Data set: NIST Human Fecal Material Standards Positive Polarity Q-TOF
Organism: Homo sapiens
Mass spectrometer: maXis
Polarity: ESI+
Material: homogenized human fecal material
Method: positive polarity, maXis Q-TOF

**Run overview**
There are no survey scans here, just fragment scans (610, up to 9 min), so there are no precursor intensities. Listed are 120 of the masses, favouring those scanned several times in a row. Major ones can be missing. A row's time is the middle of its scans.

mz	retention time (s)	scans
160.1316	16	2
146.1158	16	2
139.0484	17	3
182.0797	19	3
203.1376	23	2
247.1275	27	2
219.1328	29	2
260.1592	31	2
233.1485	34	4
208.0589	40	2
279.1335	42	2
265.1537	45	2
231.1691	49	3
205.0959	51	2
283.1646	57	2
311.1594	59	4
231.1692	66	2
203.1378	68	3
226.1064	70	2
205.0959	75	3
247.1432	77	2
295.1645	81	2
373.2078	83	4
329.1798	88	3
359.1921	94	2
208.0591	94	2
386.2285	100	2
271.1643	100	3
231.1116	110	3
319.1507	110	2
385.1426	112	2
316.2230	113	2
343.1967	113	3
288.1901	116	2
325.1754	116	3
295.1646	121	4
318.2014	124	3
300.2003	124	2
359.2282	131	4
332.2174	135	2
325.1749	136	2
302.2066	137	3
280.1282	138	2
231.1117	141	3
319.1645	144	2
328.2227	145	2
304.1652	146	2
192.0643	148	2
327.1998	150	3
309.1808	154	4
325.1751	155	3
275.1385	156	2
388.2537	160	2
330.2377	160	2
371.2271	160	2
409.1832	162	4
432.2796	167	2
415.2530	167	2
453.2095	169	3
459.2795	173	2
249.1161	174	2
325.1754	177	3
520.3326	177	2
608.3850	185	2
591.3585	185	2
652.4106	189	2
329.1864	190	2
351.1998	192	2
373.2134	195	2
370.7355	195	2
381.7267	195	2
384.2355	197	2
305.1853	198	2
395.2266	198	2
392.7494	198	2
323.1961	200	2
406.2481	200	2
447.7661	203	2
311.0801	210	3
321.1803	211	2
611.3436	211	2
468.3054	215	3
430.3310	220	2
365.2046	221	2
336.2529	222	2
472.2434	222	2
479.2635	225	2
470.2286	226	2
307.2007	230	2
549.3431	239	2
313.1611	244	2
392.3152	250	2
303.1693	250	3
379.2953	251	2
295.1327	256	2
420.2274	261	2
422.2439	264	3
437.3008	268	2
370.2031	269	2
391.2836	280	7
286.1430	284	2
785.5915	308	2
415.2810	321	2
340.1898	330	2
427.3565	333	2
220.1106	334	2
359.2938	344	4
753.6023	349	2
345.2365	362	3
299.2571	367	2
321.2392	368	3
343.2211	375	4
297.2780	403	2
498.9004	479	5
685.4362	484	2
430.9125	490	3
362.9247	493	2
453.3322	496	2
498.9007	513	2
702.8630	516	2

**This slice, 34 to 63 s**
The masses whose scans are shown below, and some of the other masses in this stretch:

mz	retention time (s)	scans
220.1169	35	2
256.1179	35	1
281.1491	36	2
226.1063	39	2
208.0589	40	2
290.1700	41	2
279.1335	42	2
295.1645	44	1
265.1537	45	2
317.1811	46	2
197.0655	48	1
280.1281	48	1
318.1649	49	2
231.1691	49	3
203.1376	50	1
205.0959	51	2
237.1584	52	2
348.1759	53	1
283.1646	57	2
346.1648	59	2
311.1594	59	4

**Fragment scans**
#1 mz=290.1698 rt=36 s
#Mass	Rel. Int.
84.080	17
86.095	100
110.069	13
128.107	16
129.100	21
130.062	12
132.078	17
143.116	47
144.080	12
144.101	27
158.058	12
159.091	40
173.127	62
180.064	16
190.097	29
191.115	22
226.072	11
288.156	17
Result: Tentative composition C12H24N3O5+. Confidence 0.56.
Possible structures for C12H23N3O5 [M+H]+ (probability):
- 0.23 Gly-Ile-Thr, CCC(C)C(NC(=O)CN)C(=O)NC(C(=O)O)C(C)O
- 0.77 something else
Peaks:
- 191.115 = C11H15N2O+
- 190.097 = C10H12N3O+
- 180.064 = C9H10NO3+
- 173.127 = C8H17N2O2+
- 159.091 = C10H11N2+
- 158.058 = C10H8NO+
- 144.101 = C7H14NO2+
- 144.080 = C10H10N+
- 143.116 = C7H15N2O+
- 132.078 = C9H10N+
- 129.100 = C6H13N2O+
- 128.107 = C7H14NO+
- 86.095 = C5H12N+
- 84.080 = C5H10N+

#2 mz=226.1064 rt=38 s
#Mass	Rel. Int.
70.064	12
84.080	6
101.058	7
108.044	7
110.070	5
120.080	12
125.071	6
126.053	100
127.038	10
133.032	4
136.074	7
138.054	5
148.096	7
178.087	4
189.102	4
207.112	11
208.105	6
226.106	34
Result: Likely formula C11H15NO4 ([M+H]+, ion C11H16NO4+). Confidence 0.82.
Possible structures for C11H15NO4 [M+H]+ (probability):
- 0.06 CC1=CN(C2CCC(CO)O2)C(=O)CC1=O
- 0.05 Cc1c(O)c(=O)ccn1C1CCC(CO)O1
- 0.89 something else
Peaks:
- 226.106 = C11H16NO4+ precursor
- 138.054 = C7H8NO2+
- 136.074 = C8H10NO+
- 127.038 = C6H7O3+
- 126.053 = C6H8NO2+
- 120.080 = C8H10N+
- 108.044 = C6H6NO+
- 101.058 = C5H9O2+
- 84.080 = C5H10N+
- 70.064 = C4H8N+

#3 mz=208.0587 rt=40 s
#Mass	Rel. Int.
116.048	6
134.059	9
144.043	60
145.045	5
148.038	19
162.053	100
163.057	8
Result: Likely formula C10H9NO4 ([M+H]+, ion C10H10NO4+). Confidence 1.00. Class: Indoles and derivatives.
Possible structures for C10H9NO4 [M+H]+ (probability):
- 0.14 2-(7-hydroxy-2-oxo-1,3-dihydroindol-3-yl)acetic acid, O=C(O)CC1C(=O)Nc2c(O)cccc21
- 0.05 2-(6-hydroxy-2-oxo-1,3-dihydroindol-3-yl)acetic acid, O=C(O)CC1C(=O)Nc2cc(O)ccc21
- 0.03 2-(5-hydroxy-2-oxo-1,3-dihydroindol-3-yl)acetic acid, O=C(O)CC1C(=O)Nc2ccc(O)cc21 (in silico)
- 0.78 something else
Peaks:
- 162.053 = C9H8NO2+
- 148.038 = C8H6NO2+
- 144.043 = C9H6NO+
- 134.059 = C8H8NO+
- 116.048 = C8H6N+

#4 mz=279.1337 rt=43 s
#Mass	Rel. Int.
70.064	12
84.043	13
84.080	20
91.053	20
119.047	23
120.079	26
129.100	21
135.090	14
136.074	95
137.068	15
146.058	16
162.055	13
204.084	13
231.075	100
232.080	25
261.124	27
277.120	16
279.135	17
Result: Likely formula C14H18N2O4 ([M+H]+, ion C14H19N2O4+). A better scan would help confirm this. Confidence 0.74.
Peaks:
- 231.075 = C12H11N2O3+
- 146.058 = C9H8NO+
- 136.074 = C8H10NO+
- 135.090 = C8H11N2+
- 129.100 = C6H13N2O+
- 120.079 = C8H10N+
- 119.047 = C8H7O+
- 91.053 = C7H7+
- 84.080 = C5H10N+
- 84.043 = C4H6NO+
- 70.064 = C4H8N+

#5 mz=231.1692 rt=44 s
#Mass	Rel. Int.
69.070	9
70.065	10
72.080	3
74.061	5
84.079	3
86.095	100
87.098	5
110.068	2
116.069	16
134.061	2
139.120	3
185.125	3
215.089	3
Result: Tentatively H-Ile-Val-OH, CCC(C)C(N)C(=O)NC(C(=O)O)C(C)C or a related isomer (C11H22N2O3, [M+H]+). Confidence 0.57. Class: Carboxylic acids and derivatives.
Possible structures for C11H22N2O3 [M+H]+ (probability):
- 0.11 H-Ile-Val-OH, CCC(C)C(N)C(=O)NC(C(=O)O)C(C)C
- 0.09 Leucylvaline, CC(C)CC(N)C(=O)NC(C(=O)O)C(C)C
- 0.80 something else
Peaks:
- 116.069 = C5H10NO2+
- 86.095 = C5H12N+
- 70.065 = C4H8N+
- 69.070 = C5H9+

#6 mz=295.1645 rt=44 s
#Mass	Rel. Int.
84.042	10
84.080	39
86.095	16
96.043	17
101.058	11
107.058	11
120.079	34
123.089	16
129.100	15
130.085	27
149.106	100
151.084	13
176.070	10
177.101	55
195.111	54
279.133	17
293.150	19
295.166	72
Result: Tentative formulas, best first: C15H23N2O4+, score 0.88. Top candidate: [M+H]+ of C15H22N2O4. Assuming C15H23N2O4+: assigned product ions: 279.133 C14H19N2O4+, 195.111 C10H15N2O2+, 177.101 C10H13N2O+, 151.084 C8H11N2O+, 149.106 C9H13N2+, 130.085 C6H12NO2+, 129.100 C6H13N2O+, 120.079 C8H10N+, 107.058 C6H7N2+, 101.058 C5H9O2+, 96.043 C5H6NO+, 86.095 C5H12N+, 84.080 C5H10N+, 84.042 C4H6NO+. Mass differences fit C6H10O4 to 149.106.

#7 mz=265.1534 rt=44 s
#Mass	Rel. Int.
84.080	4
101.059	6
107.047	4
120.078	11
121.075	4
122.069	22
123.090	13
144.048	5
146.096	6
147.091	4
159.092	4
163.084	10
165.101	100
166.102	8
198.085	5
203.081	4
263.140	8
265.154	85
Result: Tentative composition C14H21N2O3+. The call may need more than this one scan. Confidence 0.54.
Peaks:
- 265.154 = C14H21N2O3+ precursor
- 165.101 = C9H13N2O+
- 163.084 = C9H11N2O+
- 147.091 = C9H11N2+
- 146.096 = C10H12N+
- 123.090 = C7H11N2+
- 120.078 = C8H10N+
- 107.047 = C7H7O+
- 101.059 = C5H9O2+

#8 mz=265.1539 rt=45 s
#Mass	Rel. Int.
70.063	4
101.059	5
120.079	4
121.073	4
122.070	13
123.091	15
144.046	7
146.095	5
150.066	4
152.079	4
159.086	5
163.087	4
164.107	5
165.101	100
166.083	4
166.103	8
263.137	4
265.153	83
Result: Tentative composition C14H21N2O3+. The call may need more than this one scan. Confidence 0.56.
Possible structures for C14H20N2O3 [M+H]+ (probability):
- 0.11 Valylphenylalanine, CC(C)C(N)C(=O)NC(Cc1ccccc1)C(=O)O
- 0.89 something else
Peaks:
- 265.153 = C14H21N2O3+ precursor
- 165.101 = C9H13N2O+
- 146.095 = C10H12N+
- 123.091 = C7H11N2+
- 120.079 = C8H10N+
- 101.059 = C5H9O2+

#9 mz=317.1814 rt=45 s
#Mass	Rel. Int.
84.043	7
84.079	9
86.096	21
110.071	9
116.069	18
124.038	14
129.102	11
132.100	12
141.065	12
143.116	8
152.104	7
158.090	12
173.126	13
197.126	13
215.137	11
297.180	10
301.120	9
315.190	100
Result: Likely formula C13H24N4O5 ([M+H]+, ion C13H25N4O5+). A better scan would help confirm this. Confidence 0.81.
Peaks:
- 215.137 = C10H19N2O3+
- 197.126 = C10H17N2O2+
- 173.126 = C8H17N2O2+
- 158.090 = C6H12N3O2+
- 143.116 = C7H15N2O+
- 141.065 = C6H9N2O2+
- 132.100 = C6H14NO2+
- 129.102 = C6H13N2O+
- 124.038 = C6H6NO2+
- 116.069 = C5H10NO2+
- 110.071 = C5H8N3+
- 86.096 = C5H12N+
- 84.079 = C5H10N+
- 84.043 = C4H6NO+

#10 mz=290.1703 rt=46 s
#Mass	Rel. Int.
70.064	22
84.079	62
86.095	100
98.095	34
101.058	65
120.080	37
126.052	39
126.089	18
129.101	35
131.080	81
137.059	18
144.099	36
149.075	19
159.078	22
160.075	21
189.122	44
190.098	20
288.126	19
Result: Tentative composition C12H24N3O5+. Confidence 0.83.
Possible structures for C12H23N3O5 [M+H]+ (probability):
- 0.14 Thr-Gly-Leu, CC(C)CC(NC(=O)CNC(=O)C(N)C(C)O)C(=O)O
- 0.07 Ser-Ala-Ile, CCC(C)C(NC(=O)C(C)NC(=O)C(N)CO)C(=O)O
- 0.06 Ser-Ala-Leu, CC(C)CC(NC(=O)C(C)NC(=O)C(N)CO)C(=O)O
- 0.05 Leu-Ala-Ser, CC(C)CC(N)C(=O)NC(C)C(=O)NC(CO)C(=O)O
- 0.68 something else
Peaks:
- 189.122 = C8H17N2O3+
- 159.078 = C11H11O+
- 137.059 = C8H9O2+
- 131.080 = C5H11N2O2+
- 129.101 = C6H13N2O+
- 126.089 = C7H12NO+
- 120.080 = C8H10N+
- 101.058 = C5H9O2+
- 98.095 = C6H12N+
- 86.095 = C5H12N+
- 84.079 = C5H10N+
- 70.064 = C4H8N+

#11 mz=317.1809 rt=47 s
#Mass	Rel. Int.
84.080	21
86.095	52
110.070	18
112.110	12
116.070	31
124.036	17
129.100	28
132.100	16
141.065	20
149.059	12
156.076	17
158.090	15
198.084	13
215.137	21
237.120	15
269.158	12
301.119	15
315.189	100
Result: Likely formula C13H24N4O5 ([M+H]+, ion C13H25N4O5+). A better scan would help confirm this. Confidence 0.89.
Peaks:
- 269.158 = C12H21N4O3+
- 237.120 = C12H17N2O3+
- 215.137 = C10H19N2O3+
- 198.084 = C8H12N3O3+
- 158.090 = C6H12N3O2+
- 156.076 = C6H10N3O2+
- 149.059 = C9H9O2+
- 141.065 = C6H9N2O2+
- 132.100 = C6H14NO2+
- 129.100 = C6H13N2O+
- 116.070 = C5H10NO2+
- 112.110 = C7H14N+
- 110.070 = C5H8N3+
- 86.095 = C5H12N+
- 84.080 = C5H10N+

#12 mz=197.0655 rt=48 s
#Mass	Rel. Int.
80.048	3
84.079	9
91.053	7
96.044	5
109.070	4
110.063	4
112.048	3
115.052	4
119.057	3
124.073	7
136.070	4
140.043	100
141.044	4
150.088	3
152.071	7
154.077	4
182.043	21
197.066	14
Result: [M+H]+ of C7H8N4O3; best candidate, uncertain: 1,7-dimethyluric acid, Cn1c(=O)[nH]c2[nH]c(=O)n(C)c2c1=O. Confidence 0.56. Class: Imidazopyrimidines.
Possible structures for C7H8N4O3 [M+H]+ (probability):
- 0.56 1,7-dimethyluric acid, Cn1c(=O)[nH]c2[nH]c(=O)n(C)c2c1=O
- 0.03 6,8-dihydroxy-3,7-dimethylpurin-2-one, Cn1c(=O)[nH]c(=O)c2c1[nH]c(=O)n2C
- 0.41 something else
Peaks:
- 197.066 = C7H9N4O3+ precursor
- 182.043 = C6H6N4O3+•
- 140.043 = C5H6N3O2+
- 96.044 = C5H6NO+

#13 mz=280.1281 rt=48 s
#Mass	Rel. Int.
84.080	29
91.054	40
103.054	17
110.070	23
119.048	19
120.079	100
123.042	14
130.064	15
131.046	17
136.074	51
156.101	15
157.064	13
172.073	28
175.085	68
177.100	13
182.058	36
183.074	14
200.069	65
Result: Tentatively asparaginyl-phenylalanine, NC(=O)CC(N)C(=O)NC(Cc1ccccc1)C(=O)O or a related isomer (C13H17N3O4, [M+H]+). Confidence 0.53.
Peaks:
- 200.069 = C12H10NO2+
- 183.074 = C8H11N2O3+
- 182.058 = C12H8NO+
- 177.100 = C10H13N2O+
- 175.085 = C10H11N2O+
- 172.073 = C11H10NO+
- 157.064 = C11H9O+
- 156.101 = C8H14NO2+
- 136.074 = C8H10NO+
- 131.046 = C7H5N3+•
- 130.064 = C9H8N+
- 123.042 = C7H7O2+
- 120.079 = C8H10N+
- 119.048 = C8H7O+
- 110.070 = C5H8N3+
- 103.054 = C8H7+
- 91.054 = C7H7+
- 84.080 = C5H10N+

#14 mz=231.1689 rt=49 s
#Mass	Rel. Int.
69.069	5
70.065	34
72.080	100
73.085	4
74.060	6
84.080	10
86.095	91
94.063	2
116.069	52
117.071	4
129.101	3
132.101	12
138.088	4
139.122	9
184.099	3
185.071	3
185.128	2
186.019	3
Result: Tentatively H-Ile-Val-OH, CCC(C)C(N)C(=O)NC(C(=O)O)C(C)C or a related isomer (C11H22N2O3, [M+H]+). Confidence 0.57. Class: Carboxylic acids and derivatives.
Possible structures for C11H22N2O3 [M+H]+ (probability):
- 0.11 H-Ile-Val-OH, CCC(C)C(N)C(=O)NC(C(=O)O)C(C)C
- 0.09 Leucylvaline, CC(C)CC(N)C(=O)NC(C(=O)O)C(C)C
- 0.80 something else
Peaks:
- 139.122 = C8H15N2+
- 132.101 = C6H14NO2+
- 116.069 = C5H10NO2+
- 86.095 = C5H12N+
- 84.080 = C5H10N+
- 74.060 = C3H8NO+
- 72.080 = C4H10N+
- 70.065 = C4H8N+
- 69.069 = C5H9+

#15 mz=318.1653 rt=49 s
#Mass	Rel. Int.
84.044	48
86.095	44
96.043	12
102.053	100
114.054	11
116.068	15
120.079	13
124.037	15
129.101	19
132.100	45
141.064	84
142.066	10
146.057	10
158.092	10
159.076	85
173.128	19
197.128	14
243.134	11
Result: Likely formula C13H23N3O6 ([M+H]+, ion C13H24N3O6+). Confidence 0.98. Class: Carboxylic acids and derivatives.
Possible structures for C13H23N3O6 [M+H]+ (probability):
- 0.12 Gly-Glu-Leu, CC(C)CC(NC(=O)C(CCC(=O)O)NC(=O)CN)C(=O)O
- 0.08 Gly-Glu-Ile, CCC(C)C(NC(=O)C(CCC(=O)O)NC(=O)CN)C(=O)O
- 0.80 something else
Peaks:
- 197.128 = C10H17N2O2+
- 173.128 = C8H17N2O2+
- 159.076 = C9H9N3+•
- 158.092 = C6H12N3O2+
- 141.064 = C6H9N2O2+
- 132.100 = C6H14NO2+
- 129.101 = C6H13N2O+
- 124.037 = C6H6NO2+
- 120.079 = C8H10N+
- 114.054 = C5H8NO2+
- 102.053 = C4H8NO2+
- 96.043 = C5H6NO+
- 86.095 = C5H12N+
- 84.044 = C4H6NO+

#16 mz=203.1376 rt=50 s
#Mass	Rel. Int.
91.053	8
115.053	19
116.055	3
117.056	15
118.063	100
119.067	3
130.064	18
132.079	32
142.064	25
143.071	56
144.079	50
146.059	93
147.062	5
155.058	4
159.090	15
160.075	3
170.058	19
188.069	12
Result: Tentatively Ala-Leu, CC(C)CC(NC(=O)C(C)N)C(=O)O or a related isomer (C9H18N2O3, [M+H]+).

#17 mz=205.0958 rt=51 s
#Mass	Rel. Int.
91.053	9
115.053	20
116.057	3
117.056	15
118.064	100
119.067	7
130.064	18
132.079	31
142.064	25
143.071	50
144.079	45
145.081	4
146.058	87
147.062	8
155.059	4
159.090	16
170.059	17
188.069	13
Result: Tryptophan, C11H12N2O2, [M+H]+, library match (level 2). SMILES c1(CC(N)C(=O)O)c[nH]c2ccccc12.
Peaks:
- 188.069 = C11H10NO2+
- 170.059 = C11H8NO+
- 159.090 = C10H11N2+ tryptophan immonium
- 146.058 = C9H8NO+
- 144.079 = C10H10N+
- 143.071 = C10H9N+•
- 142.064 = C10H8N+
- 132.079 = C9H10N+
- 130.064 = C9H8N+ indolylmethyl (quinolinium)
- 118.064 = C8H8N+
- 117.056 = C8H7N+•
- 115.053 = C9H7+
- 91.053 = C7H7+

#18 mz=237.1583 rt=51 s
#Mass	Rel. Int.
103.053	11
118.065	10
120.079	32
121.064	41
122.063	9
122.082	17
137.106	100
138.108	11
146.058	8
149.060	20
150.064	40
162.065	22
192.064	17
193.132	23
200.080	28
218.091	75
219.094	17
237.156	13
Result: Low-mass fragments fit 137.106 C8H13N2+, 121.064 C8H9O+, 118.065 C8H8N+, 103.053 C8H7+.

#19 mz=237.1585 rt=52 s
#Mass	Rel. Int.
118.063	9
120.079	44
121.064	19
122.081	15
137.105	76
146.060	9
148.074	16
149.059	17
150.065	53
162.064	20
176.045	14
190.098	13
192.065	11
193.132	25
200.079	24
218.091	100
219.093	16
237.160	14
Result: Tentative composition C13H21N2O2+. The call may need more than this one scan. Confidence 0.67.
Peaks:
- 193.132 = C11H17N2O+
- 190.098 = C12H14O2+•
- 150.065 = C9H10O2+•
- 149.059 = C9H9O2+
- 148.074 = C9H10NO+
- 137.105 = C8H13N2+
- 121.064 = C8H9O+
- 120.079 = C8H10N+
- 118.063 = C8H8N+

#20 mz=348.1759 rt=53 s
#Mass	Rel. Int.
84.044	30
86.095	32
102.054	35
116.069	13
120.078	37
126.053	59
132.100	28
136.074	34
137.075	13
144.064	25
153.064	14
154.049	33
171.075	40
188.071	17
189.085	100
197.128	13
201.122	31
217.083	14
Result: Likely formula C14H25N3O7 ([M+H]+, ion C14H26N3O7+). Confidence 0.95.
Possible structures for C14H25N3O7 [M+H]+ (probability):
- 0.12 Ser-Glu-Leu, CC(C)CC(NC(=O)C(CCC(=O)O)NC(=O)C(N)CO)C(=O)O
- 0.10 Ser-Glu-Ile, CCC(C)C(NC(=O)C(CCC(=O)O)NC(=O)C(N)CO)C(=O)O
- 0.78 something else
Peaks:
- 217.083 = C13H13O3+
- 201.122 = C9H17N2O3+
- 197.128 = C10H17N2O2+
- 189.085 = C7H13N2O4+
- 171.075 = C7H11N2O3+
- 154.049 = C7H8NO3+
- 153.064 = C7H9N2O2+
- 144.064 = C6H10NO3+
- 136.074 = C8H10NO+
- 132.100 = C6H14NO2+
- 126.053 = C6H8NO2+
- 116.069 = C5H10NO2+
- 102.054 = C4H8NO2+
- 86.095 = C5H12N+
- 84.044 = C4H6NO+

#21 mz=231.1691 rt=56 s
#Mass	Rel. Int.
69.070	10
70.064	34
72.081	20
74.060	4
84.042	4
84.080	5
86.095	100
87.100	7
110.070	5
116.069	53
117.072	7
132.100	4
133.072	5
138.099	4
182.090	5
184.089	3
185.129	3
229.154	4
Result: Tentatively H-Ile-Val-OH, CCC(C)C(N)C(=O)NC(C(=O)O)C(C)C or a related isomer (C11H22N2O3, [M+H]+). Confidence 0.58. Class: Carboxylic acids and derivatives.
Possible structures for C11H22N2O3 [M+H]+ (probability):
- 0.11 H-Ile-Val-OH, CCC(C)C(N)C(=O)NC(C(=O)O)C(C)C
- 0.09 Leucylvaline, CC(C)CC(N)C(=O)NC(C(=O)O)C(C)C
- 0.80 something else
Peaks:
- 132.100 = C6H14NO2+
- 116.069 = C5H10NO2+
- 86.095 = C5H12N+
- 84.080 = C5H10N+
- 72.081 = C4H10N+
- 70.064 = C4H8N+
- 69.070 = C5H9+

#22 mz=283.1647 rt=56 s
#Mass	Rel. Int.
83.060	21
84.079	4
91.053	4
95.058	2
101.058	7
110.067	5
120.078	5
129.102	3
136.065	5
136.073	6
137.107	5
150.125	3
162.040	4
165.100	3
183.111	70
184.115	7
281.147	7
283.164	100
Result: Tentative composition C14H23N2O4+. A better scan would help confirm this. Confidence 0.65.
Peaks:
- 283.164 = C14H23N2O4+ precursor
- 183.111 = C9H15N2O2+
- 165.100 = C9H13N2O+
- 137.107 = C8H13N2+
- 120.078 = C8H10N+
- 101.058 = C5H9O2+
- 91.053 = C7H7+
- 84.079 = C5H10N+
- 83.060 = C4H7N2+

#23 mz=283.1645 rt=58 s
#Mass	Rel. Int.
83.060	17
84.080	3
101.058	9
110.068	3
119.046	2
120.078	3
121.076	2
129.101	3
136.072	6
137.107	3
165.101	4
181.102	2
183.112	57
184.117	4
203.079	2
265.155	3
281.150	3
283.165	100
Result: Tentative formulas, best first: C14H23N2O4+, score 0.88. Top candidate: [M+H]+ of C14H22N2O4. Assuming C14H23N2O4+: assigned product ions: 183.112 C9H15N2O2+, 165.101 C9H13N2O+, 129.101 C6H13N2O+, 101.058 C5H9O2+, 84.080 C5H10N+, 83.060 C4H7N2+.

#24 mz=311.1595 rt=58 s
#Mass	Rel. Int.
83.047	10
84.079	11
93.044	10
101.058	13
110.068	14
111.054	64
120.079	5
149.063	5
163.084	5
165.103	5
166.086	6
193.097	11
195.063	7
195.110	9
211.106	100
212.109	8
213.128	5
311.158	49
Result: Tentative composition C15H23N2O5+. The call may need more than this one scan. Confidence 0.75.
Peaks:
- 211.106 = C10H15N2O3+
- 195.110 = C10H15N2O2+
- 195.063 = C10H11O4+
- 193.097 = C10H13N2O2+
- 120.079 = C8H10N+
- 111.054 = C5H7N2O+
- 101.058 = C5H9O2+
- 93.044 = C5H5N2+
- 84.079 = C5H10N+
- 83.047 = C5H7O+

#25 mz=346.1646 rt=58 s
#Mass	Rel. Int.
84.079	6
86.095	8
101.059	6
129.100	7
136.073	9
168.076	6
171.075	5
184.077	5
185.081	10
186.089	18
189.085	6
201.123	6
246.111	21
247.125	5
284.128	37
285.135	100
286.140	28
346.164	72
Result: Low-mass fragments fit 86.095 C5H12N+, 84.079 C5H10N+.

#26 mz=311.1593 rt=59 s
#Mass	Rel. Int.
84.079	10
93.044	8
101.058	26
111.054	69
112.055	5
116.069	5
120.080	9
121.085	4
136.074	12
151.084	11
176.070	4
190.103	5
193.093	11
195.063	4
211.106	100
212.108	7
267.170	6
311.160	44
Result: Tentative composition C15H23N2O5+. The call may need more than this one scan. Confidence 0.66.
Peaks:
- 311.160 = C15H23N2O5+ precursor
- 211.106 = C10H15N2O3+
- 195.063 = C10H11O4+
- 176.070 = C10H10NO2+
- 151.084 = C8H11N2O+
- 136.074 = C8H10NO+
- 120.080 = C8H10N+
- 116.069 = C5H10NO2+
- 111.054 = C5H7N2O+
- 101.058 = C5H9O2+
- 93.044 = C5H5N2+
- 84.079 = C5H10N+

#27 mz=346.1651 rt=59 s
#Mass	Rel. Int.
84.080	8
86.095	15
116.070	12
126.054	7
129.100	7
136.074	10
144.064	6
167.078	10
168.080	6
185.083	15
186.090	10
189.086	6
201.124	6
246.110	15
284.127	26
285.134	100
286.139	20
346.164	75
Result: Low-mass fragments fit 144.064 C6H10NO3+, 126.054 C6H8NO2+, 116.070 C5H10NO2+, 86.095 C5H12N+, 84.080 C5H10N+.

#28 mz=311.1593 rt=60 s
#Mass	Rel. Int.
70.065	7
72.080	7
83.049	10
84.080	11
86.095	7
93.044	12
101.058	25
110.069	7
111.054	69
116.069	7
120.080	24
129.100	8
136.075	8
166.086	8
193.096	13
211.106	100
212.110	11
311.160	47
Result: Tentative composition C15H23N2O5+. The call may need more than this one scan. Confidence 0.56.
Peaks:
- 311.160 = C15H23N2O5+ precursor
- 211.106 = C10H15N2O3+
- 193.096 = C10H13N2O2+
- 166.086 = C9H12NO2+
- 136.075 = C8H10NO+
- 129.100 = C6H13N2O+
- 120.080 = C8H10N+
- 116.069 = C5H10NO2+
- 111.054 = C5H7N2O+
- 101.058 = C5H9O2+
- 93.044 = C5H5N2+
- 86.095 = C5H12N+
- 84.080 = C5H10N+
- 83.049 = C5H7O+
- 72.080 = C4H10N+
- 70.065 = C4H8N+

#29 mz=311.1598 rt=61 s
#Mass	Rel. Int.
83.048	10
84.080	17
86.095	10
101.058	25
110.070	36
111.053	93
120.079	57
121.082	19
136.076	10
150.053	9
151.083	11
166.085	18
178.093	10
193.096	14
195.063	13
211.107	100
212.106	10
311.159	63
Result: Tentative composition C15H23N2O5+. The call may need more than this one scan. Confidence 0.71.
Peaks:
- 311.159 = C15H23N2O5+ precursor
- 212.106 = C14H14NO+
- 211.107 = C10H15N2O3+
- 195.063 = C10H11O4+
- 193.096 = C10H13N2O2+
- 166.085 = C9H12NO2+
- 150.053 = C8H8NO2+
- 120.079 = C8H10N+
- 111.053 = C5H7N2O+
- 101.058 = C5H9O2+
- 86.095 = C5H12N+
- 84.080 = C5H10N+
- 83.048 = C5H7O+

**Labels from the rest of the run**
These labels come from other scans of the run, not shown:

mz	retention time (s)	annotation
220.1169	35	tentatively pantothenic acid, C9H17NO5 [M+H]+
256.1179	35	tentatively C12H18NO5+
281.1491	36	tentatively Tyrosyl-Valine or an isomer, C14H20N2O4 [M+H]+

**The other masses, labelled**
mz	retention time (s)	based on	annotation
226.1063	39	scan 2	probably C11H15NO4 [M+H]+
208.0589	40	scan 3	probably C10H9NO4 [M+H]+
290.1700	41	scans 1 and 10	tentatively C12H24N3O5+
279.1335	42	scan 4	probably C14H18N2O4 [M+H]+
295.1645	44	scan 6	unlabelled
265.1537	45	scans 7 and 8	tentatively C14H21N2O3+
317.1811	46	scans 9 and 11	probably C13H24N4O5 [M+H]+
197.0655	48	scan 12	tentatively 1,7-dimethyluric acid, C7H8N4O3 [M+H]+
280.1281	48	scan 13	tentatively asparaginyl-phenylalanine or an isomer, C13H17N3O4 [M+H]+
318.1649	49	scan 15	probably C13H23N3O6 [M+H]+
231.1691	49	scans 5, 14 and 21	tentatively H-Ile-Val-OH or an isomer, C11H22N2O3 [M+H]+
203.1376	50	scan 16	tentatively Ala-Leu or an isomer, C9H18N2O3 [M+H]+
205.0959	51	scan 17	putatively Tryptophan, C11H12N2O2 [M+H]+
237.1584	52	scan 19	tentatively C13H21N2O2+
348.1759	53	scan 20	probably C14H25N3O7 [M+H]+
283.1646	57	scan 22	tentatively C14H23N2O4+
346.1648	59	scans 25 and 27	unlabelled
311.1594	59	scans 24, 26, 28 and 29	tentatively C15H23N2O5+